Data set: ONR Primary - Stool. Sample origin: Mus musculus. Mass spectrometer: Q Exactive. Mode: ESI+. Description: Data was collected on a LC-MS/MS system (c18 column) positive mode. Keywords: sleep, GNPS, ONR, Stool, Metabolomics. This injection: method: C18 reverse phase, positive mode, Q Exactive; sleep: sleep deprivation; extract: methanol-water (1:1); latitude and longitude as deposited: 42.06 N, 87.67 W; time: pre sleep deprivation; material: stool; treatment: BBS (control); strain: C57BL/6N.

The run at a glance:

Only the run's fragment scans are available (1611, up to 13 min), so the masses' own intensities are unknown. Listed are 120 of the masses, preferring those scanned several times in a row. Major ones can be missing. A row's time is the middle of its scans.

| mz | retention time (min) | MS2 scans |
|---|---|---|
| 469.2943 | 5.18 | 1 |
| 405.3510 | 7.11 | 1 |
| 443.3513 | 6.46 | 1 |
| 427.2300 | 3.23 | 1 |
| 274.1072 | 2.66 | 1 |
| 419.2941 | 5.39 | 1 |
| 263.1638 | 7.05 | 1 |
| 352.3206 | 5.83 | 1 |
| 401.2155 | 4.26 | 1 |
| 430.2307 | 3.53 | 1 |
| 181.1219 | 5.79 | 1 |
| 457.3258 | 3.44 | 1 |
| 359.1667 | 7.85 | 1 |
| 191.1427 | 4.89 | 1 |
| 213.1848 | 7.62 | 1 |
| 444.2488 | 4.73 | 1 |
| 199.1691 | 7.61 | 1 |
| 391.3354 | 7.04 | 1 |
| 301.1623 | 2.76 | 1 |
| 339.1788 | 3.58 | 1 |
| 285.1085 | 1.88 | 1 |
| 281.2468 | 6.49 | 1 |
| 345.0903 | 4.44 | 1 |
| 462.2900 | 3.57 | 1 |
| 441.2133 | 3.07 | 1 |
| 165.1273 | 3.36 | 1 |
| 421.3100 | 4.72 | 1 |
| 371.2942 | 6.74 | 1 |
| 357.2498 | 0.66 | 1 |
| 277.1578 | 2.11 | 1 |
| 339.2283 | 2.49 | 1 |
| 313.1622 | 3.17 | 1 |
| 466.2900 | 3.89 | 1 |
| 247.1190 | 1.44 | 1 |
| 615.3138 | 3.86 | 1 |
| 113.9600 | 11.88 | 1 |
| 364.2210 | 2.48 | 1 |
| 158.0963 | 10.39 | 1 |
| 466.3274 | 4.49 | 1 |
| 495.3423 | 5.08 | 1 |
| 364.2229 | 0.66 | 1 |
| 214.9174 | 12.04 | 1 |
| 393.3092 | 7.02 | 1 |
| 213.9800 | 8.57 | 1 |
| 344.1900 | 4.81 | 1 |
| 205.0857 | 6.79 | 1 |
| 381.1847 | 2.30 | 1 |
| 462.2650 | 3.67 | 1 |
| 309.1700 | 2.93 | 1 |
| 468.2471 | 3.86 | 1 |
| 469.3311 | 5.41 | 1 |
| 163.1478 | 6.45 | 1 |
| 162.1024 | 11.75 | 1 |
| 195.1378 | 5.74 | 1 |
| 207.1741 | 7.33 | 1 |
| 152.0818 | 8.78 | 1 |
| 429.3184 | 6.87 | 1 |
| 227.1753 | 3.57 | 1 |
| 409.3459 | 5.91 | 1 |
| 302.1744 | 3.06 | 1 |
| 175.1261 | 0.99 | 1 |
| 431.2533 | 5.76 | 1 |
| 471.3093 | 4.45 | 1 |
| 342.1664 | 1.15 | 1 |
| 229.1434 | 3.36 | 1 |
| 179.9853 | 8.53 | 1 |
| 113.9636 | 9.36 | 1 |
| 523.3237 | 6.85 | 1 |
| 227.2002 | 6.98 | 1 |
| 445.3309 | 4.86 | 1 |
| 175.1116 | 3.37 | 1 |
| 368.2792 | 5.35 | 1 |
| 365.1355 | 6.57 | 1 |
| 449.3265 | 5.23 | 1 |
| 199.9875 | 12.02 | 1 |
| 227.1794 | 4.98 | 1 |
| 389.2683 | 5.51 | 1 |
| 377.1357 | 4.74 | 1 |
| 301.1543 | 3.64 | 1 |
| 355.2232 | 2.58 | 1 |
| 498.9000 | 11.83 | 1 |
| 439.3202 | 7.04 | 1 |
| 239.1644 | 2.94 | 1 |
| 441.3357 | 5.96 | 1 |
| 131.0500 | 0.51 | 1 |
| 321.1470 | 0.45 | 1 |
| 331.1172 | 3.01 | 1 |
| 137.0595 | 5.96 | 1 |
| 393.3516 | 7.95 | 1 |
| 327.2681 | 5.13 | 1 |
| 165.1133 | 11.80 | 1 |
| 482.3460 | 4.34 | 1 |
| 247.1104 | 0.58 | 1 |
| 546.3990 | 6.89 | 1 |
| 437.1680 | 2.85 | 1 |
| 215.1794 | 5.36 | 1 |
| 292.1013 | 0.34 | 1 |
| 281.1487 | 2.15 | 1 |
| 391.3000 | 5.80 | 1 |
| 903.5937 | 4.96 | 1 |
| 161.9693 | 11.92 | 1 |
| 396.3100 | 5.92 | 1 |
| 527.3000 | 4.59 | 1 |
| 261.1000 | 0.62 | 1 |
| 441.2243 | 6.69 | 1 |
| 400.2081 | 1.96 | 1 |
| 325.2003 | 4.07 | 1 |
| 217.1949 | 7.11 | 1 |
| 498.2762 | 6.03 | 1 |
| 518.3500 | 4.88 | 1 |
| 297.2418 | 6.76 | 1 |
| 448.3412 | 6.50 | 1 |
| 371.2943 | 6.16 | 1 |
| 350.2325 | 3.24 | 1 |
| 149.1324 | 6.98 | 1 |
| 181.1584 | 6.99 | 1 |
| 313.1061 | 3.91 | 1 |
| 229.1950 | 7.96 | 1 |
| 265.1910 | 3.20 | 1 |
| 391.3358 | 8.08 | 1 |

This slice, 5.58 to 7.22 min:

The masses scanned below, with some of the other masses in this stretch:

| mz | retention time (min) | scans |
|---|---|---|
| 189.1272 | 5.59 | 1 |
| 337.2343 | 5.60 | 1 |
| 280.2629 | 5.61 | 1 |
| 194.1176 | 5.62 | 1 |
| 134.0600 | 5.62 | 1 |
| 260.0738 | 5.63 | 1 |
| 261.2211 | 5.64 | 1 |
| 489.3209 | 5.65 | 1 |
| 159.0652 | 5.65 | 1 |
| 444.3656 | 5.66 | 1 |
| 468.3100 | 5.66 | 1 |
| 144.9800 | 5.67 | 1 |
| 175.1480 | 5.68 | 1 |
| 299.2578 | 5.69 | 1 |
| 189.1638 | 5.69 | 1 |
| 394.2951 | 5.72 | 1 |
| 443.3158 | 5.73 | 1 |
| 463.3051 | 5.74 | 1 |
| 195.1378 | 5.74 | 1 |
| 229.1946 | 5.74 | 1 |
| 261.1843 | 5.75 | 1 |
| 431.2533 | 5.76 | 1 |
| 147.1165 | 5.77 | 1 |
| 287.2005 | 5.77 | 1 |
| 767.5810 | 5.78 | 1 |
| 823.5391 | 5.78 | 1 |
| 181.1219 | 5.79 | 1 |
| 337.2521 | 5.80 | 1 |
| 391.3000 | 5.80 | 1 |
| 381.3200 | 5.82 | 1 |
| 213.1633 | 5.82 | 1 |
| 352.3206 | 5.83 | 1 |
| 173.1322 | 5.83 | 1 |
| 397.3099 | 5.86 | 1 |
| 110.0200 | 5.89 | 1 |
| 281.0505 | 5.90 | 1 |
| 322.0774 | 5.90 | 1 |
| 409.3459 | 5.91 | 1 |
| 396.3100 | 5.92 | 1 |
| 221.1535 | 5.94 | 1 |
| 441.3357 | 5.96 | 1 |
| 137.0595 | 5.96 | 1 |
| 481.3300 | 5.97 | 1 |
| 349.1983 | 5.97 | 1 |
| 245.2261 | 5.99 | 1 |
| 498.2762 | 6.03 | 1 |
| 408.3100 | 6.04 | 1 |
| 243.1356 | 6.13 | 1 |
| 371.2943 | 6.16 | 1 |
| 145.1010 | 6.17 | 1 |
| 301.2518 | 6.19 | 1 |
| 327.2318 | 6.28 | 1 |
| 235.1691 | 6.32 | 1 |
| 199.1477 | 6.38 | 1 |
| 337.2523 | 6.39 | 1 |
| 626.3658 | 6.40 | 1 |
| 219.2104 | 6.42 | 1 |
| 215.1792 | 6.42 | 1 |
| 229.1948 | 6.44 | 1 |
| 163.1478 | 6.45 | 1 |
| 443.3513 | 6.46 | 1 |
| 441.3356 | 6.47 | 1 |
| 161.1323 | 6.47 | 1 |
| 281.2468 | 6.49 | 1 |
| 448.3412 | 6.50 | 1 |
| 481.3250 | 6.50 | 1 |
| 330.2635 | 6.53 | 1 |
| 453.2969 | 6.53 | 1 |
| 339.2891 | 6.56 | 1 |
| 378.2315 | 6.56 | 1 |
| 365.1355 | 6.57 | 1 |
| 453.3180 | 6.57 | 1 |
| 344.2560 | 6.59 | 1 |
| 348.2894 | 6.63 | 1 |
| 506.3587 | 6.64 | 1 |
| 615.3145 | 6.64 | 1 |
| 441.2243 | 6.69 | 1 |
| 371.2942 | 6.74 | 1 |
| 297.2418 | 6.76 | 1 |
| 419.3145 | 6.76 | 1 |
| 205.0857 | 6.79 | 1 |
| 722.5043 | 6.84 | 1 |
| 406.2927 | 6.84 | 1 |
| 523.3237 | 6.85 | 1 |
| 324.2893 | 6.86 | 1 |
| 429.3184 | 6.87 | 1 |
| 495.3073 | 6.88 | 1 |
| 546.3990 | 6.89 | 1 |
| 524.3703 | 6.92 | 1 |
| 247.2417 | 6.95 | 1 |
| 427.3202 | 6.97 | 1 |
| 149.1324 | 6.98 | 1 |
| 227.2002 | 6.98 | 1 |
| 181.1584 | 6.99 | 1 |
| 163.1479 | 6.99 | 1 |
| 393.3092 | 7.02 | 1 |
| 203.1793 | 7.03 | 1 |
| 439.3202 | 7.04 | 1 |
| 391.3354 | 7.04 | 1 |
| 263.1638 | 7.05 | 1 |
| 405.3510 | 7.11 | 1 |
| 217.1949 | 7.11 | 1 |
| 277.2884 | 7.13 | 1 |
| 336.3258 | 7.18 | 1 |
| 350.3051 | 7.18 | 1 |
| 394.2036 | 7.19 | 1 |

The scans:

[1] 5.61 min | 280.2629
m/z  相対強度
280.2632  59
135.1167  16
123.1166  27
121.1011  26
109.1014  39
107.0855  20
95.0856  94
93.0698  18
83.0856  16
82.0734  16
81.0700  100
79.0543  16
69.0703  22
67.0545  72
Ion formula probably C18H34NO+.
Peak formulas, by exact mass: 67.0545: C5H7+ | 69.0703: C5H9+ | 79.0543: C6H7+ | 81.0700: C6H9+ | 83.0856: C6H11+ | 93.0698: C7H9+ | 95.0856: C7H11+ | 107.0855: C8H11+ | 109.1014: C8H13+ | 121.1011: C9H13+ | 123.1166: C9H15+ | 135.1167: C10H15+ | 280.2632: C18H34NO+ (precursor)

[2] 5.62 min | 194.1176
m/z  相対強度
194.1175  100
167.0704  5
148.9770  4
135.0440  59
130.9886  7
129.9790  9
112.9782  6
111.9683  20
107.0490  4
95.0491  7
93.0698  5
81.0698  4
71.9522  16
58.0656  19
Ion C11H16NO2+, likely [M]+ of C11H16NO2; structure open.
Chance of each structure for C11H16NO2 [M]+: 48% (4-carboxyphenyl)methyl-trimethylazanium, C[N+](C)(C)Cc1ccc(C(=O)O)cc1 | 3% (3-carboxyphenyl)methyl-trimethylazanium, C[N+](C)(C)Cc1cccc(C(=O)O)c1 | 49% something else
Peak formulas, by exact mass: 58.0656: C3H8N+ | 81.0698: C6H9+ | 93.0698: C7H9+ | 95.0491: C6H7O+ (loss of C5H9NO) | 107.0490: C7H7O+ (loss of C4H9NO) | 135.0440: C8H7O2+ (loss of C3H9N) | 194.1175: C11H16NO2+ (precursor)

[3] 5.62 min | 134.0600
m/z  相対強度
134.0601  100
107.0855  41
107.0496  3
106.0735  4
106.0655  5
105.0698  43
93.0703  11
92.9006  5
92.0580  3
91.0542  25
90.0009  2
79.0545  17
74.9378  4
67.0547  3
Ion C8H8NO+, likely [M+H]+ of C8H7NO; structure open.

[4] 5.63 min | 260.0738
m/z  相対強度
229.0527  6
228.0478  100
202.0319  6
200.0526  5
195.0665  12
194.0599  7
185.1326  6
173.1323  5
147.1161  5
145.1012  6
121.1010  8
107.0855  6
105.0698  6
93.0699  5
Ion C14H14NO2S+, likely [M+H]+ of C14H13NO2S; structure open.
Peak formulas, by exact mass: 93.0699: C7H9+ | 105.0698: C8H9+ | 107.0855: C8H11+ | 145.1012: C11H13+ | 194.0599: C13H8NO+ | 200.0526: C12H10NS+ (loss of C2H4O2) | 202.0319: C11H8NOS+ (loss of C3H6O) | 228.0478: C13H10NOS+ (loss of CH4O)

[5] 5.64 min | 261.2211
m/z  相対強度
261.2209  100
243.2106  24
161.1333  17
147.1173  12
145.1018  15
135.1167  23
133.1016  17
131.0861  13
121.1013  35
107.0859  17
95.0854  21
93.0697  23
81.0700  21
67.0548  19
Ion formula C18H29O+; adduct and structure open.
Peak formulas, by exact mass: 67.0548: C5H7+ | 81.0700: C6H9+ | 93.0697: C7H9+ | 95.0854: C7H11+ | 107.0859: C8H11+ | 121.1013: C9H13+ | 131.0861: C10H11+ | 133.1016: C10H13+ | 135.1167: C10H15+ | 145.1018: C11H13+ | 147.1173: C11H15+ | 161.1333: C12H17+ | 243.2106: C18H27+ (loss of H2O) | 261.2209: C18H29O+ (precursor)

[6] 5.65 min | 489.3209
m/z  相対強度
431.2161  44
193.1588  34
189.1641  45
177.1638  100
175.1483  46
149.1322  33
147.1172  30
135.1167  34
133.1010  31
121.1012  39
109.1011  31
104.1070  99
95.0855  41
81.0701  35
By mass alone: 149.1322 C11H17+, 147.1172 C11H15+, 135.1167 C10H15+, 133.1010 C10H13+, 121.1012 C9H13+, 109.1011 C8H13+, 104.1070 C5H14NO+, 95.0855 C7H11+, 81.0701 C6H9+. No confident formula. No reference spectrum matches.

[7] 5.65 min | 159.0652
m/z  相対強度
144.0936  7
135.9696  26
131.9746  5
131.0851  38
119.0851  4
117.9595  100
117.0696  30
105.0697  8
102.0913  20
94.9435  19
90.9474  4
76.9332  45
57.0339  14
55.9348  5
Likely inorganic or metal-containing ion. A better scan would help confirm this.

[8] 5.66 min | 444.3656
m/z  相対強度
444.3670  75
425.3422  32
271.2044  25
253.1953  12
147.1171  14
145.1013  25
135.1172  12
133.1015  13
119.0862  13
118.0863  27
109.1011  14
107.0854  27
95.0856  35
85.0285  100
acylcarnitine; CAR 18:0;O; C25H49NO5; [M+H]+.
Peak formulas, by exact mass: 85.0285: C4H5O2+ | 95.0856: C7H11+ | 107.0854: C8H11+ | 109.1011: C8H13+ | 118.0863: C5H12NO2+ | 119.0862: C9H11+ | 133.1015: C10H13+ | 135.1172: C10H15+ | 145.1013: C11H13+ | 147.1171: C11H15+ | 444.3670: C25H50NO5+ (precursor)

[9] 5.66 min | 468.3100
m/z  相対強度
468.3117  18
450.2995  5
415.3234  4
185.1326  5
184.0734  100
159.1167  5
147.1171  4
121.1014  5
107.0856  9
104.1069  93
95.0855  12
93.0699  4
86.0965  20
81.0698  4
Lipid: LPC 14:0 (C22H46NO7P, [M+H]+).
Peak formulas, by exact mass: 86.0965: C5H12N+ | 93.0699: C7H9+ | 95.0855: C7H11+ | 104.1069: C5H14NO+ | 107.0856: C8H11+ | 121.1014: C9H13+ | 159.1167: C12H15+ | 184.0734: C5H15NO4P+ | 185.1326: C14H17+ | 450.2995: C22H45NO6P+ (loss of H2O) | 468.3117: C22H47NO7P+ (precursor)

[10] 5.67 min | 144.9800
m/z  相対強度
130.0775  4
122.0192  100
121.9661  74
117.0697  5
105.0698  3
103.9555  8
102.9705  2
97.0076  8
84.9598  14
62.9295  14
Likely inorganic or metal-containing ion.

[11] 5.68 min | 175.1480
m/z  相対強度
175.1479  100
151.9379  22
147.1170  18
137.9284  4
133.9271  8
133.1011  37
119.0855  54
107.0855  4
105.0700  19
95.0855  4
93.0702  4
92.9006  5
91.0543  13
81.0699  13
Ion formula C13H19+; adduct and structure open.
Peak formulas, by exact mass: 81.0699: C6H9+ (loss of C7H10) | 91.0543: C7H7+ (loss of C6H12) | 93.0702: C7H9+ (loss of C6H10) | 95.0855: C7H11+ (loss of C6H8) | 105.0700: C8H9+ (loss of C5H10) | 107.0855: C8H11+ (loss of C5H8) | 119.0855: C9H11+ (loss of C4H8) | 133.1011: C10H13+ (loss of C3H6) | 147.1170: C11H15+ (loss of C2H4) | 175.1479: C13H19+ (precursor)

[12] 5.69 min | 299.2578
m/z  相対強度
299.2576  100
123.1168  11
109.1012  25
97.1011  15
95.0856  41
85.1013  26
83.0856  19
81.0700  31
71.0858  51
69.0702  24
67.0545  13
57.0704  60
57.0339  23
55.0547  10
Ion formula C18H35O3+; adduct and structure open. Likely class: Glycerolipids.
Peak formulas, by exact mass: 55.0547: C4H7+ | 57.0339: C3H5O+ | 57.0704: C4H9+ | 67.0545: C5H7+ | 69.0702: C5H9+ | 71.0858: C5H11+ | 81.0700: C6H9+ | 83.0856: C6H11+ | 85.1013: C6H13+ | 95.0856: C7H11+ | 97.1011: C7H13+ | 109.1012: C8H13+ | 123.1168: C9H15+ | 299.2576: C18H35O3+ (precursor)

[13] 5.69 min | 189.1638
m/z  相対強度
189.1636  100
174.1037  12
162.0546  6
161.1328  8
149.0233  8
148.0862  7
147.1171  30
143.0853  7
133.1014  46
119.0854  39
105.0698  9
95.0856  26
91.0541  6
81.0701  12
Ion formula C14H21+; adduct and structure open.
Peak formulas, by exact mass: 81.0701: C6H9+ | 91.0541: C7H7+ (loss of C7H14) | 95.0856: C7H11+ (loss of C7H10) | 105.0698: C8H9+ (loss of C6H12) | 119.0854: C9H11+ (loss of C5H10) | 133.1014: C10H13+ (loss of C4H8) | 147.1171: C11H15+ (loss of C3H6) | 161.1328: C12H17+ (loss of C2H4) | 189.1636: C14H21+ (precursor)

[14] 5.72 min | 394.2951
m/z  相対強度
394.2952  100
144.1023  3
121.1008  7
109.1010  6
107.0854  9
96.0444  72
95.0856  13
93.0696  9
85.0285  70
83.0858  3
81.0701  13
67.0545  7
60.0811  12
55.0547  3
Ion formula probably C23H40NO4+.
Peak formulas, by exact mass: 55.0547: C4H7+ | 60.0811: C3H10N+ | 67.0545: C5H7+ | 81.0701: C6H9+ | 83.0858: C6H11+ | 85.0285: C4H5O2+ | 93.0696: C7H9+ | 95.0856: C7H11+ | 96.0444: C5H6NO+ | 107.0854: C8H11+ | 109.1010: C8H13+ | 121.1008: C9H13+ | 144.1023: C7H14NO2+ | 394.2952: C23H40NO4+ (precursor)

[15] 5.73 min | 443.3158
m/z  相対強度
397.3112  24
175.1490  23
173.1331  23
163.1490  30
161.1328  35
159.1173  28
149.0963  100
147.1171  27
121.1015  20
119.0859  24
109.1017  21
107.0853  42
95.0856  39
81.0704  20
Ion C28H43O4+, likely [M+H]+ of C28H42O4; structure open.
Peak formulas, by exact mass: 81.0704: C6H9+ | 95.0856: C7H11+ | 107.0853: C8H11+ | 109.1017: C8H13+ | 119.0859: C9H11+ | 121.1015: C9H13+ | 147.1171: C11H15+ | 149.0963: C10H13O+ | 159.1173: C12H15+ | 161.1328: C12H17+ | 163.1490: C12H19+ | 173.1331: C13H17+ | 175.1490: C13H19+ | 397.3112: C27H41O2+ (loss of CH2O2)

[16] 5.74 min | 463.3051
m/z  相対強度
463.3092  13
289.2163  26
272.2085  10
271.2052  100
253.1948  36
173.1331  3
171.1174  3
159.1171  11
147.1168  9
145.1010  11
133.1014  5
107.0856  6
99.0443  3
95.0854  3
Ion C27H43O6+, likely [M+H]+ of C27H42O6; structure open.
Peak formulas, by exact mass: 107.0856: C8H11+ | 133.1014: C10H13+ | 145.1010: C11H13+ | 147.1168: C11H15+ | 159.1171: C12H15+ | 253.1948: C19H25+ | 271.2052: C19H27O+ | 289.2163: C19H29O2+ | 463.3092: C27H43O6+ (precursor)

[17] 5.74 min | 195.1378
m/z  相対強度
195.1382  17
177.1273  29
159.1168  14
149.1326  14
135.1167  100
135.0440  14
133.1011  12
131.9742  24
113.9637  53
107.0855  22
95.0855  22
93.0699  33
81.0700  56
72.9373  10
Ion C12H19O2+, likely [M+H]+ of C12H18O2; structure open. Likely class: Lactones.
Peak formulas, by exact mass: 81.0700: C6H9+ | 93.0699: C7H9+ | 95.0855: C7H11+ | 107.0855: C8H11+ (loss of C4H8O2) | 133.1011: C10H13+ (loss of C2H6O2) | 135.1167: C10H15+ (loss of C2H4O2) | 149.1326: C11H17+ (loss of CH2O2) | 159.1168: C12H15+ (loss of 2 H2O) | 177.1273: C12H17O+ (loss of H2O) | 195.1382: C12H19O2+ (precursor)

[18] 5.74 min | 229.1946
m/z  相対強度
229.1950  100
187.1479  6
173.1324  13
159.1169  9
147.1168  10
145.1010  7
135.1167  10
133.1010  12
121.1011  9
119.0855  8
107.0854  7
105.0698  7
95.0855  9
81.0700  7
Ion formula C17H25+; adduct and structure open.
Peak formulas, by exact mass: 81.0700: C6H9+ | 95.0855: C7H11+ | 105.0698: C8H9+ | 107.0854: C8H11+ | 119.0855: C9H11+ | 121.1011: C9H13+ | 133.1010: C10H13+ (loss of C7H12) | 135.1167: C10H15+ (loss of C7H10) | 145.1010: C11H13+ (loss of C6H12) | 147.1168: C11H15+ (loss of C6H10) | 159.1169: C12H15+ (loss of C5H10) | 173.1324: C13H17+ (loss of C4H8) | 187.1479: C14H19+ (loss of C3H6) | 229.1950: C17H25+ (precursor)

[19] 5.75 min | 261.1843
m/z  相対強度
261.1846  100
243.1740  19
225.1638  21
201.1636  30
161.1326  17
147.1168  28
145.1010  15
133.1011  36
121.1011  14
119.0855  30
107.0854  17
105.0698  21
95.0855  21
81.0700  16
Ion formula C17H25O2+; adduct and structure open.
Peak formulas, by exact mass: 81.0700: C6H9+ | 95.0855: C7H11+ | 105.0698: C8H9+ | 107.0854: C8H11+ | 119.0855: C9H11+ | 121.1011: C9H13+ | 133.1011: C10H13+ | 145.1010: C11H13+ | 147.1168: C11H15+ | 161.1326: C12H17+ | 201.1636: C15H21+ (loss of C2H4O2) | 225.1638: C17H21+ (loss of 2 H2O) | 243.1740: C17H23O+ (loss of H2O) | 261.1846: C17H25O2+ (precursor)

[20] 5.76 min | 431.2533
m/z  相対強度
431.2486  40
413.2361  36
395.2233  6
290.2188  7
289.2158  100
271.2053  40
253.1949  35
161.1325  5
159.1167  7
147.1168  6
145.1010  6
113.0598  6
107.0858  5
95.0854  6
By mass alone: 161.1325 C12H17+, 159.1167 C12H15+, 147.1168 C11H15+, 145.1010 C11H13+, 113.0598 C6H9O2+, 107.0858 C8H11+, 95.0854 C7H11+. No confident formula. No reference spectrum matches.

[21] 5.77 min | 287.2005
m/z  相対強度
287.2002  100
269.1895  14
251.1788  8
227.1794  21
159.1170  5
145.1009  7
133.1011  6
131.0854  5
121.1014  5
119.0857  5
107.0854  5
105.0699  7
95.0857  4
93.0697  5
Ion formula C19H27O2+; adduct and structure open.
Peak formulas, by exact mass: 93.0697: C7H9+ | 95.0857: C7H11+ | 105.0699: C8H9+ | 107.0854: C8H11+ | 119.0857: C9H11+ | 121.1014: C9H13+ | 131.0854: C10H11+ | 133.1011: C10H13+ | 145.1009: C11H13+ | 159.1170: C12H15+ | 227.1794: C17H23+ (loss of C2H4O2) | 251.1788: C19H23+ (loss of 2 H2O) | 269.1895: C19H25O+ (loss of H2O) | 287.2002: C19H27O2+ (precursor)

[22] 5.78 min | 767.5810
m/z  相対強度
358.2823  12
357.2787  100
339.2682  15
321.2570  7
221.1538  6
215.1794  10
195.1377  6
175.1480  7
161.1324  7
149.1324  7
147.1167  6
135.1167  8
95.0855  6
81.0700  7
Tentatively CC(CCC(=O)OC1CCC2(C)C(CCC3C2CC(O)C2(C)C(C(C)CCC(=O)O)CCC32)C1)C1CCC2C3CCC4CC(O)CCC4(C)C3CC(O)C12C or a related isomer (C48H78O7, [M+H]+). Likely class: Steroids and steroid derivatives.
Peak formulas, by exact mass: 81.0700: C6H9+ | 95.0855: C7H11+ | 135.1167: C10H15+ | 147.1167: C11H15+ | 149.1324: C11H17+ | 161.1324: C12H17+ | 175.1480: C13H19+ | 195.1377: C12H19O2+ | 215.1794: C16H23+ | 221.1538: C14H21O2+ | 321.2570: C24H33+ | 339.2682: C24H35O+ | 357.2787: C24H37O2+

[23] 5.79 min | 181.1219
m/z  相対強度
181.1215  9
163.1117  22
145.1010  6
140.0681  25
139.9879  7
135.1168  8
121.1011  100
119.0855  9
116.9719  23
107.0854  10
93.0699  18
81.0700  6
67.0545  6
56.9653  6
Ion C11H17O2+, likely [M+H]+ of C11H16O2; structure open.
Peak formulas, by exact mass: 67.0545: C5H7+ | 81.0700: C6H9+ | 93.0699: C7H9+ (loss of C4H8O2) | 107.0854: C8H11+ (loss of C3H6O2) | 119.0855: C9H11+ (loss of C2H6O2) | 121.1011: C9H13+ (loss of C2H4O2) | 135.1168: C10H15+ (loss of CH2O2) | 145.1010: C11H13+ (loss of 2 H2O) | 163.1117: C11H15O+ (loss of H2O) | 181.1215: C11H17O2+ (precursor)

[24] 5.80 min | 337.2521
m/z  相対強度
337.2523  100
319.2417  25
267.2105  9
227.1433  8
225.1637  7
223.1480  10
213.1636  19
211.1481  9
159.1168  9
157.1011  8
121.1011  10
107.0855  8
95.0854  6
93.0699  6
Ion formula C24H33O+; adduct and structure open.
Peak formulas, by exact mass: 93.0699: C7H9+ | 95.0854: C7H11+ | 107.0855: C8H11+ | 121.1011: C9H13+ | 157.1011: C12H13+ | 159.1168: C12H15+ | 211.1481: C16H19+ | 213.1636: C16H21+ | 223.1480: C17H19+ | 225.1637: C17H21+ | 227.1433: C16H19O+ | 267.2105: C20H27+ (loss of C4H6O) | 319.2417: C24H31+ (loss of H2O) | 337.2523: C24H33O+ (precursor)

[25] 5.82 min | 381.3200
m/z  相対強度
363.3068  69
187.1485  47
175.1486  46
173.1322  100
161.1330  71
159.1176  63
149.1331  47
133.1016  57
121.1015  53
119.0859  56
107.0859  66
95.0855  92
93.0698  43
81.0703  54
By mass alone: 173.1322 C13H17+, 161.1330 C12H17+, 133.1016 C10H13+, 121.1015 C9H13+, 119.0859 C9H11+, 107.0859 C8H11+, 95.0855 C7H11+, 93.0698 C7H9+, 81.0703 C6H9+. No confident formula. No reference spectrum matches.

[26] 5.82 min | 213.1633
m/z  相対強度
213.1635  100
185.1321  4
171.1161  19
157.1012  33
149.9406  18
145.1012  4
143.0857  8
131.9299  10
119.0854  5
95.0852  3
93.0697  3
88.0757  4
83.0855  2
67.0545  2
Ion formula C16H21+; adduct and structure open.
Chance of each structure for C16H22O [M+H-H2O]+: 6% 1,1,4a-trimethyl-3,4,9,9a-tetrahydro-2H-fluoren-9-ol, CC1(C)CCCC2(C)c3ccccc3C(O)C12 | 6% 1,4a-dimethyl-2,3,4,9,10,10a-hexahydrophenanthren-1-ol, CC1(O)CCCC2(C)c3ccccc3CCC12 | 5% 2,4a-dimethyl-1,3,4,9,10,10a-hexahydrophenanthren-2-ol, CC1(O)CCC2(C)c3ccccc3CCC2C1 | 83% something else
Peak formulas, by exact mass: 67.0545: C5H7+ | 83.0855: C6H11+ | 93.0697: C7H9+ | 95.0852: C7H11+ | 119.0854: C9H11+ (loss of C7H10) | 143.0857: C11H11+ (loss of C5H10) | 145.1012: C11H13+ (loss of C5H8) | 157.1012: C12H13+ (loss of C4H8) | 171.1161: C13H15+ (loss of C3H6) | 185.1321: C14H17+ (loss of C2H4) | 213.1635: C16H21+ (precursor)

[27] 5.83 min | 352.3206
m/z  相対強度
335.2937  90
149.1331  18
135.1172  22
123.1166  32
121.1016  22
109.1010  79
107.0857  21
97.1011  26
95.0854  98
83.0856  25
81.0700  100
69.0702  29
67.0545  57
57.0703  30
Ion C22H42NO2+, likely [M+NH4]+ of C22H38O2; structure open. Likely class: Fatty Acyls.
Peak formulas, by exact mass: 57.0703: C4H9+ | 67.0545: C5H7+ | 69.0702: C5H9+ | 81.0700: C6H9+ | 83.0856: C6H11+ | 95.0854: C7H11+ | 97.1011: C7H13+ | 107.0857: C8H11+ | 109.1010: C8H13+ | 121.1016: C9H13+ | 123.1166: C9H15+ | 135.1172: C10H15+ | 149.1331: C11H17+ | 335.2937: C22H39O2+ (loss of NH3)

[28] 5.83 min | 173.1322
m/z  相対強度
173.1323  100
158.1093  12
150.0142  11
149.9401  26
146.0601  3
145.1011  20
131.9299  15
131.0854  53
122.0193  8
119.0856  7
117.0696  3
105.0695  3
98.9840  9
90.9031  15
Ion formula C13H17+; adduct and structure open.
Chance of each structure for C13H18O [M+H-H2O]+: 10% 4,6,7-trimethyl-1,2,3,4-tetrahydronaphthalen-1-ol, Cc1cc2c(cc1C)C(O)CCC2C | 4% 2,2,4,7-tetramethyl-1,3-dihydroinden-1-ol, Cc1ccc(C)c2c1CC(C)(C)C2O | 86% something else
Peak formulas, by exact mass: 105.0695: C8H9+ (loss of C5H8) | 117.0696: C9H9+ (loss of C4H8) | 119.0856: C9H11+ (loss of C4H6) | 131.0854: C10H11+ (loss of C3H6) | 145.1011: C11H13+ (loss of C2H4) | 158.1093: C12H14+• | 173.1323: C13H17+ (precursor)

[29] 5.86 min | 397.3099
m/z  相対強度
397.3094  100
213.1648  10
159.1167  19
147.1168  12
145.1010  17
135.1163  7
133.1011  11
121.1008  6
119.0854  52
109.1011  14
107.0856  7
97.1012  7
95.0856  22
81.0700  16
Ion formula C27H41O2+; adduct and structure open.
Peak formulas, by exact mass: 81.0700: C6H9+ | 95.0856: C7H11+ | 97.1012: C7H13+ | 107.0856: C8H11+ | 109.1011: C8H13+ | 119.0854: C9H11+ | 121.1008: C9H13+ | 133.1011: C10H13+ | 135.1163: C10H15+ | 145.1010: C11H13+ | 147.1168: C11H15+ | 159.1167: C12H15+ | 397.3094: C27H41O2+ (precursor)

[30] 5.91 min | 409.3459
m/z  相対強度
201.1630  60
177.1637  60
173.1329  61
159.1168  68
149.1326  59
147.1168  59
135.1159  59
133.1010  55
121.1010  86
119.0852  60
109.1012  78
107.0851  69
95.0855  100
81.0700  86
Ion formula C29H45O+; adduct and structure open.
Peak formulas, by exact mass: 81.0700: C6H9+ | 95.0855: C7H11+ | 107.0851: C8H11+ | 109.1012: C8H13+ | 119.0852: C9H11+ | 121.1010: C9H13+ | 133.1010: C10H13+ | 135.1159: C10H15+ | 147.1168: C11H15+ | 149.1326: C11H17+ | 159.1168: C12H15+ | 173.1329: C13H17+ | 177.1637: C13H21+ | 201.1630: C15H21+

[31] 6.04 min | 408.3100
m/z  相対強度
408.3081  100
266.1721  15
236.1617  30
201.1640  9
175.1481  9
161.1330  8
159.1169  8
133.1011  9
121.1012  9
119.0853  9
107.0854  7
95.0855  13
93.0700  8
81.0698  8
By mass alone: 161.1330 C12H17+, 159.1169 C12H15+, 133.1011 C10H13+, 121.1012 C9H13+, 119.0853 C9H11+, 107.0854 C8H11+, 95.0855 C7H11+, 93.0700 C7H9+, 81.0698 C6H9+. No confident formula. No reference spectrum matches.

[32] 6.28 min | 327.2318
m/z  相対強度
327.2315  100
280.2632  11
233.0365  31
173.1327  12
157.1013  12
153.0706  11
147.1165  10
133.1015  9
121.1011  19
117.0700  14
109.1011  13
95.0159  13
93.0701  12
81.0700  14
Ion formula probably C22H31O2+.
Peak formulas, by exact mass: 81.0700: C6H9+ | 93.0701: C7H9+ | 109.1011: C8H13+ | 117.0700: C9H9+ | 121.1011: C9H13+ | 133.1015: C10H13+ | 147.1165: C11H15+ | 153.0706: C12H9+ | 157.1013: C12H13+ | 173.1327: C13H17+ | 327.2315: C22H31O2+ (precursor)

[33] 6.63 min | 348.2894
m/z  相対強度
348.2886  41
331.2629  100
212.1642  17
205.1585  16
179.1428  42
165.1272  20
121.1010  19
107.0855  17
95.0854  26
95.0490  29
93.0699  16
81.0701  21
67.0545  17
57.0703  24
Ion formula C22H38NO2+; adduct and structure open.
Peak formulas, by exact mass: 57.0703: C4H9+ | 67.0545: C5H7+ | 81.0701: C6H9+ | 93.0699: C7H9+ | 95.0490: C6H7O+ | 95.0854: C7H11+ | 107.0855: C8H11+ | 121.1010: C9H13+ | 165.1272: C11H17O+ | 179.1428: C12H19O+ | 205.1585: C14H21O+ | 212.1642: C12H22NO2+ | 331.2629: C22H35O2+ (loss of NH3) | 348.2886: C22H38NO2+ (precursor)

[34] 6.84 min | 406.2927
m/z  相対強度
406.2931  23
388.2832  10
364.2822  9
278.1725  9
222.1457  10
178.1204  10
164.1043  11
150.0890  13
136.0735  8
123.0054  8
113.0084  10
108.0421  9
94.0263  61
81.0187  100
Ion C22H41NNaO4+, likely [M+Na]+ of C22H41NO4; structure open.
Peak formulas, by exact mass: 94.0263: C3H5NNaO+ | 108.0421: C4H7NNaO+ | 123.0054: C4H4NaO3+ | 136.0735: C6H11NNaO+ | 150.0890: C7H13NNaO+ | 164.1043: C8H15NNaO+ | 178.1204: C9H17NNaO+ | 222.1457: C11H21NNaO2+ | 278.1725: C14H25NNaO3+ | 364.2822: C20H39NNaO3+ (loss of C2H2O) | 388.2832: C22H39NNaO3+ (loss of H2O) | 406.2931: C22H41NNaO4+ (precursor)

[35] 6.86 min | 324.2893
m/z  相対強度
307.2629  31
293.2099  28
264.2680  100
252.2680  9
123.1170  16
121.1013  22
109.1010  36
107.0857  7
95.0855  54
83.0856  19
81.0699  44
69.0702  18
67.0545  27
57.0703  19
Likely the lipid Cer 20:1;O2 (C20H39NO3, [M+H-H2O]+).
Peak formulas, by exact mass: 57.0703: C4H9+ | 67.0545: C5H7+ | 69.0702: C5H9+ | 81.0699: C6H9+ | 83.0856: C6H11+ | 95.0855: C7H11+ | 107.0857: C8H11+ | 109.1010: C8H13+ | 121.1013: C9H13+ | 123.1170: C9H15+ | 252.2680: C17H34N+ (loss of C3H4O2) | 264.2680: C18H34N+ (loss of C2H4O2) | 307.2629: C20H35O2+ (loss of NH3)

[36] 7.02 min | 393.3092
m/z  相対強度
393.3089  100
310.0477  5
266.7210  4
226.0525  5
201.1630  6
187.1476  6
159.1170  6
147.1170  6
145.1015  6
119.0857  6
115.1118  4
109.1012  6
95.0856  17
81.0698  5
By mass alone: 159.1170 C12H15+, 147.1170 C11H15+, 145.1015 C11H13+, 119.0857 C9H11+, 115.1118 C7H15O+, 109.1012 C8H13+, 95.0856 C7H11+, 81.0698 C6H9+. Tentative formulas, best first: C23H41N2O3+, score 0.35. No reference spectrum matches.

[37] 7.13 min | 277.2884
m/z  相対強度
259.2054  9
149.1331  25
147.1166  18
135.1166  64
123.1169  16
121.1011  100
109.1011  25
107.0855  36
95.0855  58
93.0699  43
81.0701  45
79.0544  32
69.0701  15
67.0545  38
Ion formula probably C20H37+.
Peak formulas, by exact mass: 67.0545: C5H7+ | 69.0701: C5H9+ | 79.0544: C6H7+ | 81.0701: C6H9+ | 93.0699: C7H9+ | 95.0855: C7H11+ | 107.0855: C8H11+ | 109.1011: C8H13+ | 121.1011: C9H13+ | 123.1169: C9H15+ | 135.1166: C10H15+ | 149.1331: C11H17+

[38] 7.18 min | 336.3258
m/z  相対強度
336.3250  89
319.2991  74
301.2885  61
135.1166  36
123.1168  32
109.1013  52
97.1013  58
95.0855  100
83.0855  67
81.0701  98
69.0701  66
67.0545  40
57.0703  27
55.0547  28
Ion formula C22H42NO+; adduct and structure open.
Peak formulas, by exact mass: 55.0547: C4H7+ | 57.0703: C4H9+ | 67.0545: C5H7+ | 69.0701: C5H9+ | 81.0701: C6H9+ | 83.0855: C6H11+ | 95.0855: C7H11+ | 97.1013: C7H13+ | 109.1013: C8H13+ | 123.1168: C9H15+ | 135.1166: C10H15+ | 301.2885: C22H37+ (loss of H2O + NH3) | 319.2991: C22H39O+ (loss of NH3) | 336.3250: C22H42NO+ (precursor)

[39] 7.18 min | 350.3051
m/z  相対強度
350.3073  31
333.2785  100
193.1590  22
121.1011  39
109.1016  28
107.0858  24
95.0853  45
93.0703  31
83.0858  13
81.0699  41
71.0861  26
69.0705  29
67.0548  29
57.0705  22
Ion formula C22H40NO2+; adduct and structure open.
Peak formulas, by exact mass: 57.0705: C4H9+ | 67.0548: C5H7+ | 69.0705: C5H9+ | 71.0861: C5H11+ | 81.0699: C6H9+ | 83.0858: C6H11+ | 93.0703: C7H9+ | 95.0853: C7H11+ | 107.0858: C8H11+ | 109.1016: C8H13+ | 121.1011: C9H13+ | 193.1590: C13H21O+ | 333.2785: C22H37O2+ (loss of NH3) | 350.3073: C22H40NO2+ (precursor)

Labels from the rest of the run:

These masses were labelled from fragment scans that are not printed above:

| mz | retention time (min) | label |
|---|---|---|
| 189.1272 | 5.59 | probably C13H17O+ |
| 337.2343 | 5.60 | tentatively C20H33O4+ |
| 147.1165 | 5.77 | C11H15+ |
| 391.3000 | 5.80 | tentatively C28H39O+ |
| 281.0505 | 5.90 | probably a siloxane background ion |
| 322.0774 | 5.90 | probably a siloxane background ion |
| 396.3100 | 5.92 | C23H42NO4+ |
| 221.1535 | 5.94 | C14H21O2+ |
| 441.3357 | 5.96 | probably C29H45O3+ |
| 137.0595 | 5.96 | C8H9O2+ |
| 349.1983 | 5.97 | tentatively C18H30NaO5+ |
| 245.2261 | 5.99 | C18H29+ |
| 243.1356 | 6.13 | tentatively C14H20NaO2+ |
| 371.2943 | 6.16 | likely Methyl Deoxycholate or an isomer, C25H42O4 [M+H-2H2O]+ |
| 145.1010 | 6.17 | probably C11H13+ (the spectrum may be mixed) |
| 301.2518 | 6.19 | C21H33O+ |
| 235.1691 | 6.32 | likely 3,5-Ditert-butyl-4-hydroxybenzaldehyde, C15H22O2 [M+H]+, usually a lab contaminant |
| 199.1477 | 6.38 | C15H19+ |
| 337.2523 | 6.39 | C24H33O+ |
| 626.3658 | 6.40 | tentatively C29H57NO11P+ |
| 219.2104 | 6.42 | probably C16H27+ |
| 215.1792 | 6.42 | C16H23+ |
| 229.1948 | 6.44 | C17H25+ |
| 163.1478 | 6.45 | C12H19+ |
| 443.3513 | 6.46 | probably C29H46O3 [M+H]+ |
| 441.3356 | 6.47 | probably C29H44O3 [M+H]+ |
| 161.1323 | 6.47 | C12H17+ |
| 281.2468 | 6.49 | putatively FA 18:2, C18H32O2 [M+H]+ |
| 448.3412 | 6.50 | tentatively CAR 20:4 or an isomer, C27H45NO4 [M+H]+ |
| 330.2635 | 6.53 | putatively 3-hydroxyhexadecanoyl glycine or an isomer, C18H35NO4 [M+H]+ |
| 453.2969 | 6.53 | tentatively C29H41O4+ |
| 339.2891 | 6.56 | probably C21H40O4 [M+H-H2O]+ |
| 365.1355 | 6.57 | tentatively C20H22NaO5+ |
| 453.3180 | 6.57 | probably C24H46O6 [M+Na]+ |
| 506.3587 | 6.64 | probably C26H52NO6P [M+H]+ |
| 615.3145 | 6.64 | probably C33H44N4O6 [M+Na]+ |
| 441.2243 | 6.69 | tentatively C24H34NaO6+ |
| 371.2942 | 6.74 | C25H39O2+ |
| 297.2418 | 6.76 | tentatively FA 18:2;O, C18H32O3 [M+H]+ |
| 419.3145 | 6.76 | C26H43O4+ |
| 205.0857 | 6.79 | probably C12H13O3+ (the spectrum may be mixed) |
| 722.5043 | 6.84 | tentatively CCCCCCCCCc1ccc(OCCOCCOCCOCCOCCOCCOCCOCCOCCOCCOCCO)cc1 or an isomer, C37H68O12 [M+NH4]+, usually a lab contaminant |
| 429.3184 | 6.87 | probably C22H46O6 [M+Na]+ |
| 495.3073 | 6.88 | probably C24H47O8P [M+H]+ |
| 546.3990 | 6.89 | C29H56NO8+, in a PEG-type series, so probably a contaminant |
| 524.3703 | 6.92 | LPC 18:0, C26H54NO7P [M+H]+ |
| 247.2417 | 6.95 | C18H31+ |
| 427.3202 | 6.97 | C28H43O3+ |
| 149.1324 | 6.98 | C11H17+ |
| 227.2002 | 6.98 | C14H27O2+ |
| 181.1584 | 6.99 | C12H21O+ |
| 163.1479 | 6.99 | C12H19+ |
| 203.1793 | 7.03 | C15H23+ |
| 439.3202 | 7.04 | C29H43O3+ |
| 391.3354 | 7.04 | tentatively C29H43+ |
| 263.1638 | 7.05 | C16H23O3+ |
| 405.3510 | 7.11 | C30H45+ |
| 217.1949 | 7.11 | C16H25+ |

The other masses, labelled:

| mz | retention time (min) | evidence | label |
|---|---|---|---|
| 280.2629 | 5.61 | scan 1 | tentatively C18H34NO+ |
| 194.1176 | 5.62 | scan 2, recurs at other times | probably C11H16NO2 [M]+ (perhaps background, or a peak's tail) |
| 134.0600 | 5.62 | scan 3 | probably C8H7NO [M+H]+ |
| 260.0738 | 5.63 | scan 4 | probably C14H13NO2S [M+H]+ |
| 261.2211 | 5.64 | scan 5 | C18H29O+ |
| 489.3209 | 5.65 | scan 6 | not assigned |
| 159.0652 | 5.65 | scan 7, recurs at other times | probably an inorganic or metal-containing ion (perhaps background, or a peak's tail) |
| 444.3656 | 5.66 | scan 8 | CAR 18:0;O, C25H49NO5 [M+H]+ |
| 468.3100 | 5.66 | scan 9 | LPC 14:0, C22H46NO7P [M+H]+ |
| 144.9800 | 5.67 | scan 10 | probably an inorganic or metal-containing ion |
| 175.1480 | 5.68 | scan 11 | C13H19+ |
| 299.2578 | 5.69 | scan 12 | C18H35O3+ |
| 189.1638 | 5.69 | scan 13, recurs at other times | C14H21+ (perhaps background, or a peak's tail) |
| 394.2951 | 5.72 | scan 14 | tentatively C23H40NO4+ |
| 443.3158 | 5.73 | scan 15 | probably C28H42O4 [M+H]+ |
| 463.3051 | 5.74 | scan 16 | probably C27H42O6 [M+H]+ |
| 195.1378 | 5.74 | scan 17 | probably C12H18O2 [M+H]+ |
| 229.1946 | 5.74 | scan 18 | C17H25+ |
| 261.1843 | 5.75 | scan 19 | C17H25O2+ |
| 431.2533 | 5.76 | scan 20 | not assigned |
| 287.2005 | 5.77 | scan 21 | C19H27O2+ |
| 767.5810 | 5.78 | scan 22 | tentatively CC(CCC(=O)OC1CCC2(C)C(CCC3C2CC(O)C2(C)C(C(C)CCC(=O)O)CCC32)C1)C1CCC2C3CCC4CC(O)CCC4(C)C3CC(O)C12C or an isomer, C48H78O7 [M+H]+ |
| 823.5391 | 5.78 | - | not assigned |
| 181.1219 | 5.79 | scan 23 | probably C11H16O2 [M+H]+ |
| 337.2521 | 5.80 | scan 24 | C24H33O+ |
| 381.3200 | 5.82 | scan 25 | not assigned |
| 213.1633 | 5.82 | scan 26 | C16H21+ |
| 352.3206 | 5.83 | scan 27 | probably C22H38O2 [M+NH4]+ |
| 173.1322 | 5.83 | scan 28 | C13H17+ |
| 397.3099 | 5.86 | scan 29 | C27H41O2+ |
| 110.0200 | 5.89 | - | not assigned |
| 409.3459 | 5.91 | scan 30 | C29H45O+ |
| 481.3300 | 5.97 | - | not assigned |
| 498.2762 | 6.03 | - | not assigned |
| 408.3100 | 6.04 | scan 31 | not assigned |
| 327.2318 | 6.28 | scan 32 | tentatively C22H31O2+ |
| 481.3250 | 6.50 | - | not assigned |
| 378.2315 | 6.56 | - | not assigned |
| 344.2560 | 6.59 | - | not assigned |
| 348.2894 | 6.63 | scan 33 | C22H38NO2+ |
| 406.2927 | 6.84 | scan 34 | probably C22H41NO4 [M+Na]+ |
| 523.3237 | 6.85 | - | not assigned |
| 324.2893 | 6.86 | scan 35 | likely Cer 20:1;O2, C20H39NO3 [M+H-H2O]+ |
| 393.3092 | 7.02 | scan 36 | not assigned |
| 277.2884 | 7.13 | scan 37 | tentatively C20H37+ |
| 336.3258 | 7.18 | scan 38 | C22H42NO+ |
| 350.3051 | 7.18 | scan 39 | C22H40NO2+ |
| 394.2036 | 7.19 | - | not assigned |